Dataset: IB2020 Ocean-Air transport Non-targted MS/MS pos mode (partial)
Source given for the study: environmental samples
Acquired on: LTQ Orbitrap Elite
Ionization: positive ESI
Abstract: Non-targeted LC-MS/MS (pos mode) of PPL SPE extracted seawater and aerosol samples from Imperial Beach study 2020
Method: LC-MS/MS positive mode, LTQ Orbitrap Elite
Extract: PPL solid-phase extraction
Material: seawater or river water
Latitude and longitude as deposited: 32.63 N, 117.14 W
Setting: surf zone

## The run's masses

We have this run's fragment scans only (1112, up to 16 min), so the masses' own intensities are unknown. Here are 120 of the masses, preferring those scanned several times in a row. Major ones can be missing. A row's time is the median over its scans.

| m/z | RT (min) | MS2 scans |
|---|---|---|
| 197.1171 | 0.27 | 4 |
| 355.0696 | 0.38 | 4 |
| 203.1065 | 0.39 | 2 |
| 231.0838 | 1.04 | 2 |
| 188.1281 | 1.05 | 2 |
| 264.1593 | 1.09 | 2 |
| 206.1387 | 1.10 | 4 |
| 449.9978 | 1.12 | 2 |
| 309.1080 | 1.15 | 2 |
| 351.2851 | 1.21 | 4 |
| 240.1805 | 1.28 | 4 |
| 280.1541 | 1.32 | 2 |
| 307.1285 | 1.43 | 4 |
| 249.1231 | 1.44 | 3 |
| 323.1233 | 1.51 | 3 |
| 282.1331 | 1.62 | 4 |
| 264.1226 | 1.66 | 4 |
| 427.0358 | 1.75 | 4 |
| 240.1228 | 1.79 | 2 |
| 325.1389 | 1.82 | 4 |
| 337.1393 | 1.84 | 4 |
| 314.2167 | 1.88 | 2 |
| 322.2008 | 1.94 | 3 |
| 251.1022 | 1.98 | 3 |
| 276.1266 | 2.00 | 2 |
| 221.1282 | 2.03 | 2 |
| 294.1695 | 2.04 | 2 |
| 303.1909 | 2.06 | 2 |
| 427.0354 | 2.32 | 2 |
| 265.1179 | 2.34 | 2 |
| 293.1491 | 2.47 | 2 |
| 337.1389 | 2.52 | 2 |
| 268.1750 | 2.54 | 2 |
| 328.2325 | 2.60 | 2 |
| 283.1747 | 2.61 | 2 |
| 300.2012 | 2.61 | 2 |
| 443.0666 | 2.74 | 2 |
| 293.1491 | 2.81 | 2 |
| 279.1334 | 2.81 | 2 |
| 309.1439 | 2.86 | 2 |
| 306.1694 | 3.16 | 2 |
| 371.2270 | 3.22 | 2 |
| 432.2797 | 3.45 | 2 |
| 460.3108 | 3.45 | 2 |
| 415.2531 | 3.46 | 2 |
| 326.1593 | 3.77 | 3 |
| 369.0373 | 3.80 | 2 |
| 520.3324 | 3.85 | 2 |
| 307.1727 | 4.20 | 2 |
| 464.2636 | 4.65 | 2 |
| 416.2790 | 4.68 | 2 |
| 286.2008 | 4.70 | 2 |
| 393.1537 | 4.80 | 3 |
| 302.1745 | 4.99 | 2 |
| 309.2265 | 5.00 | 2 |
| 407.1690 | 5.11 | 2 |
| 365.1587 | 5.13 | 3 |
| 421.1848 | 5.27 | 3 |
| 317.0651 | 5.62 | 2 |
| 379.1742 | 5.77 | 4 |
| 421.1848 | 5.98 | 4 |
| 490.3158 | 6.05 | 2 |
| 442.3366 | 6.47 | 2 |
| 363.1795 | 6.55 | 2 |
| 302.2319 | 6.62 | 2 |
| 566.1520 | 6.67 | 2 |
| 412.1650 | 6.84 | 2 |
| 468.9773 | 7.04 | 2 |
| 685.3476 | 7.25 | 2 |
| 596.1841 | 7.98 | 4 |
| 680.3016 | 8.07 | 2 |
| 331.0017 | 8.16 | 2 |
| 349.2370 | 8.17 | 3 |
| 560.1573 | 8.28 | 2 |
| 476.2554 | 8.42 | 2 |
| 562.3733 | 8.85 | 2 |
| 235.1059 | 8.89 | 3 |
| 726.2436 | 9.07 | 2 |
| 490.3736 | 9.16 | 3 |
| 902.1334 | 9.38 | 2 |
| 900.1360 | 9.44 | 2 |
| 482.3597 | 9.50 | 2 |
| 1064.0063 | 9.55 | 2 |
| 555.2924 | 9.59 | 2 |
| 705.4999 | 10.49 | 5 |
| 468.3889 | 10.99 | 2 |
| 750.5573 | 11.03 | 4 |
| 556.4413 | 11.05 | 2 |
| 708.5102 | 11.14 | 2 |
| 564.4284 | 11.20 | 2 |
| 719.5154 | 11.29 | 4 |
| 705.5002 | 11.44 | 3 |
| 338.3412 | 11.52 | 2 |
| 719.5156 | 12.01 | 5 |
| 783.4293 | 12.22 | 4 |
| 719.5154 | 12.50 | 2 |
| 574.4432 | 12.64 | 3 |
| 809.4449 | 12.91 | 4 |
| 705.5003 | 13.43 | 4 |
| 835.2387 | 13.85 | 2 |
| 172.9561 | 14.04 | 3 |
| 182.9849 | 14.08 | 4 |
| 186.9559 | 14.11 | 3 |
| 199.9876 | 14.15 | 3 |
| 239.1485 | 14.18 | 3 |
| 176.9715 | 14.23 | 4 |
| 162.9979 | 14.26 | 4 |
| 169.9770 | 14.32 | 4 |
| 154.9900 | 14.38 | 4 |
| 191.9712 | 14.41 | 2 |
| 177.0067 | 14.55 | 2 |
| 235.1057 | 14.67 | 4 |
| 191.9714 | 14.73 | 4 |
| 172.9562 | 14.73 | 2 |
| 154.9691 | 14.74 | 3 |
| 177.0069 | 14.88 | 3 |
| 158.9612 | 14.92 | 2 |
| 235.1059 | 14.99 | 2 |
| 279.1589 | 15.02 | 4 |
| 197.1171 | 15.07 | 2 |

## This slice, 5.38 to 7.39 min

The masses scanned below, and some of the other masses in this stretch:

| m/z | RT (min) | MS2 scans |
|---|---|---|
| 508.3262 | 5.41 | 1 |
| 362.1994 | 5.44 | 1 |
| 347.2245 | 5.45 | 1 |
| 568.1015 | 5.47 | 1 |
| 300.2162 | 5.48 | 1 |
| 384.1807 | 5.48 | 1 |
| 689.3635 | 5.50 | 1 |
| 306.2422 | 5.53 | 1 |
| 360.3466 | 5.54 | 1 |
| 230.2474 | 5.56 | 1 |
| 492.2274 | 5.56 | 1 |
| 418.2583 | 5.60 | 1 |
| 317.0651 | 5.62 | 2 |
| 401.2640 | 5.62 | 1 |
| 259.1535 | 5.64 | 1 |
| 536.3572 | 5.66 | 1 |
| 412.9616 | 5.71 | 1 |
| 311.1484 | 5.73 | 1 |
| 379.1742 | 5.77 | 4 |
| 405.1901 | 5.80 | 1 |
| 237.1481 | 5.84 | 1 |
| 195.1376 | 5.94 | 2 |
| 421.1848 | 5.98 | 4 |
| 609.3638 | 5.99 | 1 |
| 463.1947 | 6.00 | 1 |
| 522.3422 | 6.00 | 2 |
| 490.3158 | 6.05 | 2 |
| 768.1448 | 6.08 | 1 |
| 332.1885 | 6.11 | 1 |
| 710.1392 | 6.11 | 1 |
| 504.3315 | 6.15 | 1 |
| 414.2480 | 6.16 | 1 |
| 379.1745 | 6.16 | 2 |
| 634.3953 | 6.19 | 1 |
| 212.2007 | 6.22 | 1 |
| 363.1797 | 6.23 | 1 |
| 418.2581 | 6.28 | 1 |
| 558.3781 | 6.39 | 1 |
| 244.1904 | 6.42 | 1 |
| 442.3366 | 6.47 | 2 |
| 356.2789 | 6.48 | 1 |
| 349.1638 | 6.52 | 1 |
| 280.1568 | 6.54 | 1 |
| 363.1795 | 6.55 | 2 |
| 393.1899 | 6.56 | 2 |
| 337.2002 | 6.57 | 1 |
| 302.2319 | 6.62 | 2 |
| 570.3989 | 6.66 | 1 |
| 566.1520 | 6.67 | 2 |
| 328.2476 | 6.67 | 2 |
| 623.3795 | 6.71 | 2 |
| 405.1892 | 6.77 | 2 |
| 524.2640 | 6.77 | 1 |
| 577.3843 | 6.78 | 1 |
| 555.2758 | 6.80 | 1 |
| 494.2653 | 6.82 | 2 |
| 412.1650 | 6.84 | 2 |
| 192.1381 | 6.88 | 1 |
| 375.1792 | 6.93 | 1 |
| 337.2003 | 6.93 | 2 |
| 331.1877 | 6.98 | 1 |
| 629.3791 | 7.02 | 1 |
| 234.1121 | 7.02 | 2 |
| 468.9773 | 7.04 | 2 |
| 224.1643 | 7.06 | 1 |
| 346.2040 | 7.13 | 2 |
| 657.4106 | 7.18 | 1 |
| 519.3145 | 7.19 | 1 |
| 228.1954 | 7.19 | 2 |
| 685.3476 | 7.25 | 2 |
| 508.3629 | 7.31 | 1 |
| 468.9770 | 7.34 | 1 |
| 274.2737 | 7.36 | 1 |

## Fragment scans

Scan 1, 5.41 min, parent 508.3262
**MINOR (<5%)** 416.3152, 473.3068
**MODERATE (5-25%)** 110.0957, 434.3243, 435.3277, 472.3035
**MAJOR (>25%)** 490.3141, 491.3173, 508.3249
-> Ion C28H46NO7+, likely [M+H]+ of C28H45NO7; structure open.
Peaks:
  508.3249: C28H46NO7+ precursor
  490.3141: C28H44NO6+ (loss of H2O)
  472.3035: C28H42NO5+ (loss of 2 H2O)
  434.3243: C26H44NO4+ (loss of C2H2O3)
  110.0957: C7H12N+

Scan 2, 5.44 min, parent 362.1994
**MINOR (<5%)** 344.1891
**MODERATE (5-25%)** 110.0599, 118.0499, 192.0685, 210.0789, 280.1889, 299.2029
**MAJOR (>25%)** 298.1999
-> Ion formula probably C17H32NO5S+. This scan alone may not settle the call.
Peaks:
  298.1999: C16H28NO4+ (loss of CH4OS)
  280.1889: C16H26NO3+
  210.0789: C7H16NO4S+
  192.0685: C7H14NO3S+
  118.0499: C4H8NO3+
  110.0599: C6H8NO+

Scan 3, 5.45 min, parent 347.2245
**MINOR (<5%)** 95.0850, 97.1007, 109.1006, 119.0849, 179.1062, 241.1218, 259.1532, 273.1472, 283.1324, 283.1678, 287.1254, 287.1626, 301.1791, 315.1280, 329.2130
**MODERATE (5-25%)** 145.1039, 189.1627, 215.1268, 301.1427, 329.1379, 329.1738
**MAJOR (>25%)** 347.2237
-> Mass differences fit H2O to 329.2130. Small ions: 119.0849 C9H11+, 109.1006 C8H13+, 97.1007 C7H13+, 95.0850 C7H11+.

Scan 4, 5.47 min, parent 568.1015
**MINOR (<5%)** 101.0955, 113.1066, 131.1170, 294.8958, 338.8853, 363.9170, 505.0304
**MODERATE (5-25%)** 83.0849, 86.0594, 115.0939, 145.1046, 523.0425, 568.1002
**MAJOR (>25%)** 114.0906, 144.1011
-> Small ions: 144.1011 C7H14NO2+, 114.0906 C6H12NO+, 86.0594 C4H8NO+, 83.0849 C6H11+. Candidate ion formulas, none certain: C15H27N3O18P+, score 0.09.

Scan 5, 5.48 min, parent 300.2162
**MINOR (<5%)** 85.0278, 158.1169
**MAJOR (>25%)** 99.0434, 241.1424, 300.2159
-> The ion is C16H30NO4+. Class: Fatty Acyls.
Peaks:
  300.2159: C16H30NO4+ precursor
  241.1424: C13H21O4+ (loss of C3H9N)
  99.0434: C5H7O2+
  85.0278: C4H5O2+

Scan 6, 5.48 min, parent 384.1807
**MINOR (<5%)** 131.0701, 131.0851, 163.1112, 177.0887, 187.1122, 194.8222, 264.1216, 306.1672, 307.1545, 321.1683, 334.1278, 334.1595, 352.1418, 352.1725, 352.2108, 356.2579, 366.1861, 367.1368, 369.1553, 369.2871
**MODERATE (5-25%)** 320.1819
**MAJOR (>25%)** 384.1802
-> Ion formula probably C17H31NNaO5S+. Another ion of the same compound would help confirm this.
Peaks:
  384.1802: C17H31NNaO5S+ precursor
  320.1819: C16H27NNaO4+ (loss of CH4OS)
  131.0851: C10H11+
  131.0701: C6H11O3+

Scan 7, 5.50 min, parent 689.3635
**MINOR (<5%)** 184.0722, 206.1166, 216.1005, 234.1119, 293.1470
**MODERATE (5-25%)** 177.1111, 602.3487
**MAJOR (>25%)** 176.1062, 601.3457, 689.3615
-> Candidate ion formulas, none certain: C36H53N2O11+, score 0.26.

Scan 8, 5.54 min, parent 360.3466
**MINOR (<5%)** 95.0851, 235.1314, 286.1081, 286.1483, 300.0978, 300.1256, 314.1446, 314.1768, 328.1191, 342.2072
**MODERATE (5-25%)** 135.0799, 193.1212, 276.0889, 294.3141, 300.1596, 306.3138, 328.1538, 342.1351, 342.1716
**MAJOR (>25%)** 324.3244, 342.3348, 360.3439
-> Ion C21H46NO3+, likely [M+H]+ of C21H45NO3; structure open. This scan alone may not settle the call.
Peaks:
  360.3439: C21H46NO3+ precursor
  342.3348: C21H44NO2+ (loss of H2O)
  324.3244: C21H42NO+ (loss of 2 H2O)
  306.3138: C21H40N+ (loss of 3 H2O)
  294.3141: C20H40N+

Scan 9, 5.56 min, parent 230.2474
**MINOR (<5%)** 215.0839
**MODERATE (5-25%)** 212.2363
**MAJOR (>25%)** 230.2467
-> Ion C14H32NO+, likely [M+H]+ of C14H31NO; structure open. This scan alone may not settle the call.
Peaks:
  230.2467: C14H32NO+ precursor
  212.2363: C14H30N+ (loss of H2O)
Candidates for C14H31NO [M+H]+, with the chance of each:
  14-aminotetradecan-1-ol, NCCCCCCCCCCCCCCO 0.25
  12-(dimethylamino)dodecan-6-ol, CCCCCC(O)CCCCCCN(C)C 0.08
  1-(dimethylamino)dodecan-2-ol, CCCCCCCCCCC(O)CN(C)C 0.03
  not listed 0.64

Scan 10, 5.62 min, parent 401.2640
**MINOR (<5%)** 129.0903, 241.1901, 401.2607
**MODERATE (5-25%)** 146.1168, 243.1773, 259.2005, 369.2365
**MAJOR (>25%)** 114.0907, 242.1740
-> Ion C20H37N2O6+, likely [M+H]+ of C20H36N2O6; structure open. Class: Fatty Acyls.
Peaks:
  401.2607: C20H37N2O6+ precursor
  369.2365: C19H33N2O5+ (loss of CH4O)
  259.2005: C13H27N2O3+
  242.1740: C13H24NO3+
  241.1901: C13H25N2O2+
  146.1168: C7H16NO2+
  114.0907: C6H12NO+
Candidates for C20H36N2O6 [M+H]+, with the chance of each:
  COC(=O)CCCCCNC(=O)CCCCCNC(=O)CCCCC(=O)OC (in silico) 0.14
  not listed 0.86

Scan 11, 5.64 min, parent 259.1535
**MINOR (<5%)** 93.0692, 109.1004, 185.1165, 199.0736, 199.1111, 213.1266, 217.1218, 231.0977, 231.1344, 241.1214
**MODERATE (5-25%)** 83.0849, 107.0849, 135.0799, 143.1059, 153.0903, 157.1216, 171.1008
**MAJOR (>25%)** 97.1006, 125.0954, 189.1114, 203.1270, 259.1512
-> Ion C13H23O5+, likely [M+H]+ of C13H22O5; structure open.
Peaks:
  259.1512: C13H23O5+ precursor
  203.1270: C10H19O4+ (loss of C3H4O)
  189.1114: C9H17O4+ (loss of C4H6O)
  171.1008: C9H15O3+ (loss of C4H8O2)
  157.1216: C9H17O2+
  153.0903: C9H13O2+
  143.1059: C8H15O2+
  135.0799: C9H11O+
  125.0954: C8H13O+
  107.0849: C8H11+
  97.1006: C7H13+
  83.0849: C6H11+

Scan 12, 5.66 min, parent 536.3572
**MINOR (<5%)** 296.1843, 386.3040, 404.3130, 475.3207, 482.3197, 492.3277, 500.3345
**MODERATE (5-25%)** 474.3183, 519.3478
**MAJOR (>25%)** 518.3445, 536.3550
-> Ion formula probably C30H50NO7+.
Peaks:
  536.3550: C30H50NO7+ precursor
  518.3445: C30H48NO6+ (loss of H2O)
  500.3345: C30H46NO5+ (loss of 2 H2O)
  474.3183: C28H44NO5+ (loss of C2H6O2)
  386.3040: C25H40NO2+

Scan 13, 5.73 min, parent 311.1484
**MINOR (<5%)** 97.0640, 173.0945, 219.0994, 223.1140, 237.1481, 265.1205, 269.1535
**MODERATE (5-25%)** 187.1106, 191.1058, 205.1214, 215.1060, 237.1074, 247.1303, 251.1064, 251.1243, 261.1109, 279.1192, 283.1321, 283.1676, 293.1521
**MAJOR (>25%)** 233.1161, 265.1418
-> Ion C16H23O6+, likely [M+H]+ of C16H22O6; structure open.
Peaks:
  265.1418: C15H21O4+ (loss of CH2O2)
  261.1109: C15H17O4+
  237.1481: C14H21O3+ (loss of C2H2O3)
  233.1161: C14H17O3+ (loss of C2H6O3)
  215.1060: C14H15O2+
  205.1214: C13H17O2+
  191.1058: C12H15O2+
  187.1106: C13H15O+
  173.0945: C12H13O+
  97.0640: C6H9O+

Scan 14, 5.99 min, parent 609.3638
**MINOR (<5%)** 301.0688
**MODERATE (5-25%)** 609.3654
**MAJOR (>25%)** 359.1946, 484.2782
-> Candidate ion formulas, none certain: C34H49N4O6+, score 0.18.

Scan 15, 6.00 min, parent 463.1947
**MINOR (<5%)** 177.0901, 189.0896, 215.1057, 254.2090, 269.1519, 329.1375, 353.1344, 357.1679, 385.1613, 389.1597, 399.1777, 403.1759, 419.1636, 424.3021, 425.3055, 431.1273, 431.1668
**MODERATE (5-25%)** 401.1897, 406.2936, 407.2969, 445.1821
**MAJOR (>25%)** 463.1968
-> Mass differences fit H2O to 445.1821, CH4O to 431.1668, CH2O2 + H2O to 399.1777.

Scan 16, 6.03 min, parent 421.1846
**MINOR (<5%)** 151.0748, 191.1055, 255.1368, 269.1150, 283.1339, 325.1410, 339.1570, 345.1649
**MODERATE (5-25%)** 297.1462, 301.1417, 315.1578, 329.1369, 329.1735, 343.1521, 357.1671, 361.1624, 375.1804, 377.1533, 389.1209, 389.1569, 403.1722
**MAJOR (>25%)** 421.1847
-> Ion C22H29O8+, likely [M+H]+ of C22H28O8; structure open. Class: Prenol lipids.
Peaks:
  421.1847: C22H29O8+ precursor
  403.1722: C22H27O7+ (loss of H2O)
  389.1569: C21H25O7+ (loss of CH4O)
  361.1624: C20H25O6+ (loss of C2H4O2)
  357.1671: C21H25O5+ (loss of CH2O2 + H2O)
  343.1521: C20H23O5+ (loss of C2H6O3)
  339.1570: C21H23O4+
  329.1735: C20H25O4+ (loss of C2H4O4)
  329.1369: C19H21O5+ (loss of C3H8O3)
  325.1410: C20H21O4+
  315.1578: C19H23O4+
  301.1417: C18H21O4+
  297.1462: C19H21O3+
  269.1150: C17H17O3+
  255.1368: C17H19O2+
  191.1055: C12H15O2+
  151.0748: C9H11O2+

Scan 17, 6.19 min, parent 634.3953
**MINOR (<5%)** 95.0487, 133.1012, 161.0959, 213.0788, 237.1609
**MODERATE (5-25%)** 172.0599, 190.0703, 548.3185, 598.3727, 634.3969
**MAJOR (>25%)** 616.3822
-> Ion C35H56NO9+, likely [M+H]+ of C35H55NO9; structure open.
Peaks:
  634.3969: C35H56NO9+ precursor
  616.3822: C35H54NO8+ (loss of H2O)
  548.3185: C30H46NO8+ (loss of C5H10O)
  190.0703: C7H12NO5+
  172.0599: C7H10NO4+

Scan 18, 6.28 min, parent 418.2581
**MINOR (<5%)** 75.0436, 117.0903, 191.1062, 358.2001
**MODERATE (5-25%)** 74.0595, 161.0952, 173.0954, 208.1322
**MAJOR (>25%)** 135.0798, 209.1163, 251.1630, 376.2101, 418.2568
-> Ion C24H36NO5+, likely [M+H]+ of C24H35NO5; structure open.
Peaks:
  418.2568: C24H36NO5+ precursor
  376.2101: C21H30NO5+ (loss of C3H6)
  251.1630: C15H23O3+
  209.1163: C12H17O3+
  208.1322: C12H18NO2+
  173.0954: C12H13O+
  161.0952: C11H13O+
  135.0798: C9H11O+
  74.0595: C3H8NO+
Candidates for C24H35NO5 [M+H]+, with the chance of each:
  CC(C)OCC(O)COc1ccc(C(C)(C)c2ccc(OCC(O)CN)cc2)cc1 (in silico) 0.14
  not listed 0.86

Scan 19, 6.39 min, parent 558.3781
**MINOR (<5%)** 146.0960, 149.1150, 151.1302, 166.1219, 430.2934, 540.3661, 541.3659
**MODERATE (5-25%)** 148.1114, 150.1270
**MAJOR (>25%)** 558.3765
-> Ion formula probably C33H52NO6+. Another ion of the same compound would help confirm this.
Peaks:
  558.3765: C33H52NO6+ precursor
  540.3661: C33H50NO5+ (loss of H2O)
  150.1270: C10H16N+
  148.1114: C10H14N+

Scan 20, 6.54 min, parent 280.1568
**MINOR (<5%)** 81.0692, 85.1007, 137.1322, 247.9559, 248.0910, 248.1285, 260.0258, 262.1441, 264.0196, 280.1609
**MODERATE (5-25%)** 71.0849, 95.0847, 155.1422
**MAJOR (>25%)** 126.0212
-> Ion C12H26NO4S+, likely [M+H]+ of C12H25NO4S; structure open. Class: Fatty Acyls.
Peaks:
  155.1422: C10H19O+
  126.0212: C2H8NO3S+
  95.0847: C7H11+
  85.1007: C6H13+
  81.0692: C6H9+
  71.0849: C5H11+

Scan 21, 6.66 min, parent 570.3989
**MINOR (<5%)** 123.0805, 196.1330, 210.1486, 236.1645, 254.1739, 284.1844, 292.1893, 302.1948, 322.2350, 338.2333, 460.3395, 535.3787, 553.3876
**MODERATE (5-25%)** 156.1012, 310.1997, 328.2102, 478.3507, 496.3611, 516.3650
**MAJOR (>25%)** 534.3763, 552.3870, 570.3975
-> Ion C31H56NO8+, likely [M+H]+ of C31H55NO8; structure open.
Peaks:
  570.3975: C31H56NO8+ precursor
  552.3870: C31H54NO7+ (loss of H2O)
  534.3763: C31H52NO6+ (loss of 2 H2O)
  516.3650: C31H50NO5+ (loss of 3 H2O)
  496.3611: C28H50NO6+ (loss of C3H6O2)
  478.3507: C28H48NO5+ (loss of C3H8O3)
  460.3395: C28H46NO4+
  328.2102: C17H30NO5+
  322.2350: C19H32NO3+
  310.1997: C17H28NO4+
  284.1844: C15H26NO4+
  156.1012: C8H14NO2+

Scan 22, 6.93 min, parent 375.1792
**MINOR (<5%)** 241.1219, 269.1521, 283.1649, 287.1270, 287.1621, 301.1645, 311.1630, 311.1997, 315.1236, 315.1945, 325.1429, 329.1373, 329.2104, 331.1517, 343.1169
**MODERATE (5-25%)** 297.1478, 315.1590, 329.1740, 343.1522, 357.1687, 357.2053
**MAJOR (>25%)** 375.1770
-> Ion C21H27O6+, likely [M+H]+ of C21H26O6; structure open.
Peaks:
  375.1770: C21H27O6+ precursor
  357.1687: C21H25O5+ (loss of H2O)
  343.1522: C20H23O5+ (loss of CH4O)
  331.1517: C19H23O5+ (loss of C2H4O)
  329.1740: C20H25O4+ (loss of CH2O2)
  329.1373: C19H21O5+ (loss of C2H6O)
  311.1630: C20H23O3+ (loss of CH2O2 + H2O)
  297.1478: C19H21O3+ (loss of C2H6O3)
  287.1621: C18H23O3+ (loss of C3H4O3)
  287.1270: C17H19O4+ (loss of C4H8O2)
  269.1521: C18H21O2+
  241.1219: C16H17O2+

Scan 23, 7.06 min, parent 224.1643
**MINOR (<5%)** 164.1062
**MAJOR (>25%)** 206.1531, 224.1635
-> Ion C13H22NO2+, likely [M+H]+ of C13H21NO2; structure open.
Peaks:
  224.1635: C13H22NO2+ precursor
  206.1531: C13H20NO+ (loss of H2O)
  164.1062: C10H14NO+ (loss of C3H8O)

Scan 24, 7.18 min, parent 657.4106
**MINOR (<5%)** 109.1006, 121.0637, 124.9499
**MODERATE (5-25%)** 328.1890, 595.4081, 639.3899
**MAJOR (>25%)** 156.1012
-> Ion formula probably C37H57N2O8+.
Peaks:
  595.4081: C36H55N2O5+ (loss of CH2O3)
  328.1890: C20H26NO3+
  156.1012: C8H14NO2+
  121.0637: C8H9O+

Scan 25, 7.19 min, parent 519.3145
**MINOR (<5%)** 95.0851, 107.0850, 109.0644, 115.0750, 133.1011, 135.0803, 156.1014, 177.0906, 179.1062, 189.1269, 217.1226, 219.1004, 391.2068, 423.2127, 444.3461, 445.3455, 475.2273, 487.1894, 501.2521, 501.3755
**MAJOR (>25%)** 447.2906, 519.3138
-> Ion C24H48NaO10+, likely [M+Na]+ of C24H48O10; structure open. This scan alone may not settle the call.
Peaks:
  519.3138: C24H48NaO10+ precursor
  447.2906: C21H44NaO8+ (loss of C3H4O2)
  179.1062: C11H15O2+
  135.0803: C9H11O+
  133.1011: C10H13+
  109.0644: C7H9O+
  107.0850: C8H11+
Candidates for C24H48O10 [M+Na]+, with the chance of each:
  CCCCCCCOCCOCCOCCOCCOCCOCCOCCOCCC(=O)O 0.28
  CC(O)COC(C)COC(C)COC(C)COC(C)COC(C)COC(C)COCCC(=O)O 0.04
  not listed 0.68

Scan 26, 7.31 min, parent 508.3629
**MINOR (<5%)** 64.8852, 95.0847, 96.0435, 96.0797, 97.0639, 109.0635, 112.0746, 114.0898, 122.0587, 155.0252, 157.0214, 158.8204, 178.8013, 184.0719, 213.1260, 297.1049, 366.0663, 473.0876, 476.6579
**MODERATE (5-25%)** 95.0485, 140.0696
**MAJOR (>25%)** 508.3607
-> Ion formula probably C29H50NO6+. Another ion of the same compound would help confirm this.
Peaks:
  508.3607: C29H50NO6+ precursor
  213.1260: C15H17O+
  140.0696: C7H10NO2+
  122.0587: C7H8NO+
  114.0898: C6H12NO+
  112.0746: C6H10NO+
  109.0635: C7H9O+
  97.0639: C6H9O+
  96.0797: C6H10N+
  96.0435: C5H6NO+
  95.0847: C7H11+
  95.0485: C6H7O+

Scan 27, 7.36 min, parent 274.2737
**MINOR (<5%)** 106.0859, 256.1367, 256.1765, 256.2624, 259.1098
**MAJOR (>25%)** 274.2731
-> The ion is C16H36NO2+.
Peaks:
  274.2731: C16H36NO2+ precursor
  256.2624: C16H34NO+ (loss of H2O)

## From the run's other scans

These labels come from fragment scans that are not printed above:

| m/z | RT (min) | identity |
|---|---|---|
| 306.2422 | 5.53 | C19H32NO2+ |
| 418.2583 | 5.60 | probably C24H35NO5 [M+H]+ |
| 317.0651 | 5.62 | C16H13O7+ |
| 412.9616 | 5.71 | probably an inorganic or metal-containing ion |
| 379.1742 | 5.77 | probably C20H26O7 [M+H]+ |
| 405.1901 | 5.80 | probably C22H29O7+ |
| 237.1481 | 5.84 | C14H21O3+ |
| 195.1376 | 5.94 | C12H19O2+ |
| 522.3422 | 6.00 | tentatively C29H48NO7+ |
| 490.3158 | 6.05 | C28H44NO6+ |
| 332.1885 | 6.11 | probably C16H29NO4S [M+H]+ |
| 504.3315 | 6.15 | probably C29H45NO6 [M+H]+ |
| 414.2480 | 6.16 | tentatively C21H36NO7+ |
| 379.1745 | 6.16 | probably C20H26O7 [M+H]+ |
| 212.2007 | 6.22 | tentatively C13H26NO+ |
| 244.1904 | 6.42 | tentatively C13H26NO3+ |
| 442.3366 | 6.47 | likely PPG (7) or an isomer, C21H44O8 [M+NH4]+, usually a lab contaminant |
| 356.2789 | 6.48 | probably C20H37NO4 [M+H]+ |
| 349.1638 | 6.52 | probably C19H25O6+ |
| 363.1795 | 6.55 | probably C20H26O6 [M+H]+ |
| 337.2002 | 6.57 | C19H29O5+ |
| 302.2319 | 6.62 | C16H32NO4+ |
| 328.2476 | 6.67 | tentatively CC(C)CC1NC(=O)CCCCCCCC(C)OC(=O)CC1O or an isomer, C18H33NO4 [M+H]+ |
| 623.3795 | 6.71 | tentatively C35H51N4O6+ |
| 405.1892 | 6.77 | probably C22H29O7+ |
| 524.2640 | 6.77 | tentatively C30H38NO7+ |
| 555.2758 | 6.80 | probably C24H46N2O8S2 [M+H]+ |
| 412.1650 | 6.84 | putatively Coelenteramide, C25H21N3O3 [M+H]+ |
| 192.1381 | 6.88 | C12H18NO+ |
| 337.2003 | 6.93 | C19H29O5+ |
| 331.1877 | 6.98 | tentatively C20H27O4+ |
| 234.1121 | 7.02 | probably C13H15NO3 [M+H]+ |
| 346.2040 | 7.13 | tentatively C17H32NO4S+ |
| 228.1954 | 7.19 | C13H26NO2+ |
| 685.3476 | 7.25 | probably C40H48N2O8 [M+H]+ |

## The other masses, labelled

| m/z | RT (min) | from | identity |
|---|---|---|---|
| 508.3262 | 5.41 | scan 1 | probably C28H45NO7 [M+H]+ |
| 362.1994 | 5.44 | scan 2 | tentatively C17H32NO5S+ |
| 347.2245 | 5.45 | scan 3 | unassigned |
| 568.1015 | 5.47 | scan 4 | unassigned |
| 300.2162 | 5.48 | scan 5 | C16H30NO4+ |
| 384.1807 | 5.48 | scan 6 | tentatively C17H31NNaO5S+ |
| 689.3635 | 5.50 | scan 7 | unassigned |
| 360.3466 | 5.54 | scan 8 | probably C21H45NO3 [M+H]+ |
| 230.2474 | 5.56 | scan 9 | probably C14H31NO [M+H]+ |
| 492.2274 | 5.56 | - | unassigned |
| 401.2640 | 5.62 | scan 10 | probably C20H36N2O6 [M+H]+ |
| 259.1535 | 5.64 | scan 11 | probably C13H22O5 [M+H]+ |
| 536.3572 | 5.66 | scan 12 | tentatively C30H50NO7+ |
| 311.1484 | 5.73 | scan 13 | probably C16H22O6 [M+H]+ |
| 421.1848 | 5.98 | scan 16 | probably C22H28O8 [M+H]+ |
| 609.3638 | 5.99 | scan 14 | unassigned |
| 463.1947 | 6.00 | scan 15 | unassigned |
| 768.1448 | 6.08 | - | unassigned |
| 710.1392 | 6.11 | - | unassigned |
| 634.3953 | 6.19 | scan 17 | probably C35H55NO9 [M+H]+ |
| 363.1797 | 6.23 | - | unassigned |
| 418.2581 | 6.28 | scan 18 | probably C24H35NO5 [M+H]+ |
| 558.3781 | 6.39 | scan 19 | tentatively C33H52NO6+ |
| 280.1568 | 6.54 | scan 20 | probably C12H25NO4S [M+H]+ |
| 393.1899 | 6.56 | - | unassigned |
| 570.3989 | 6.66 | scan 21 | probably C31H55NO8 [M+H]+ |
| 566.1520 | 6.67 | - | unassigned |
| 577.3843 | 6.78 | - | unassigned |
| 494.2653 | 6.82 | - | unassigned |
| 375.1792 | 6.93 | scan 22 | probably C21H26O6 [M+H]+ |
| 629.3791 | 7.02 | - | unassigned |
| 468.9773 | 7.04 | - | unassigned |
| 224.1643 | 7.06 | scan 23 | probably C13H21NO2 [M+H]+ |
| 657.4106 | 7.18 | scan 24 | tentatively C37H57N2O8+ |
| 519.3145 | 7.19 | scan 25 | probably C24H48O10 [M+Na]+ |
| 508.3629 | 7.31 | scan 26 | tentatively C29H50NO6+ |
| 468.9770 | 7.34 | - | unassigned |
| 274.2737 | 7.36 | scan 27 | C16H36NO2+ |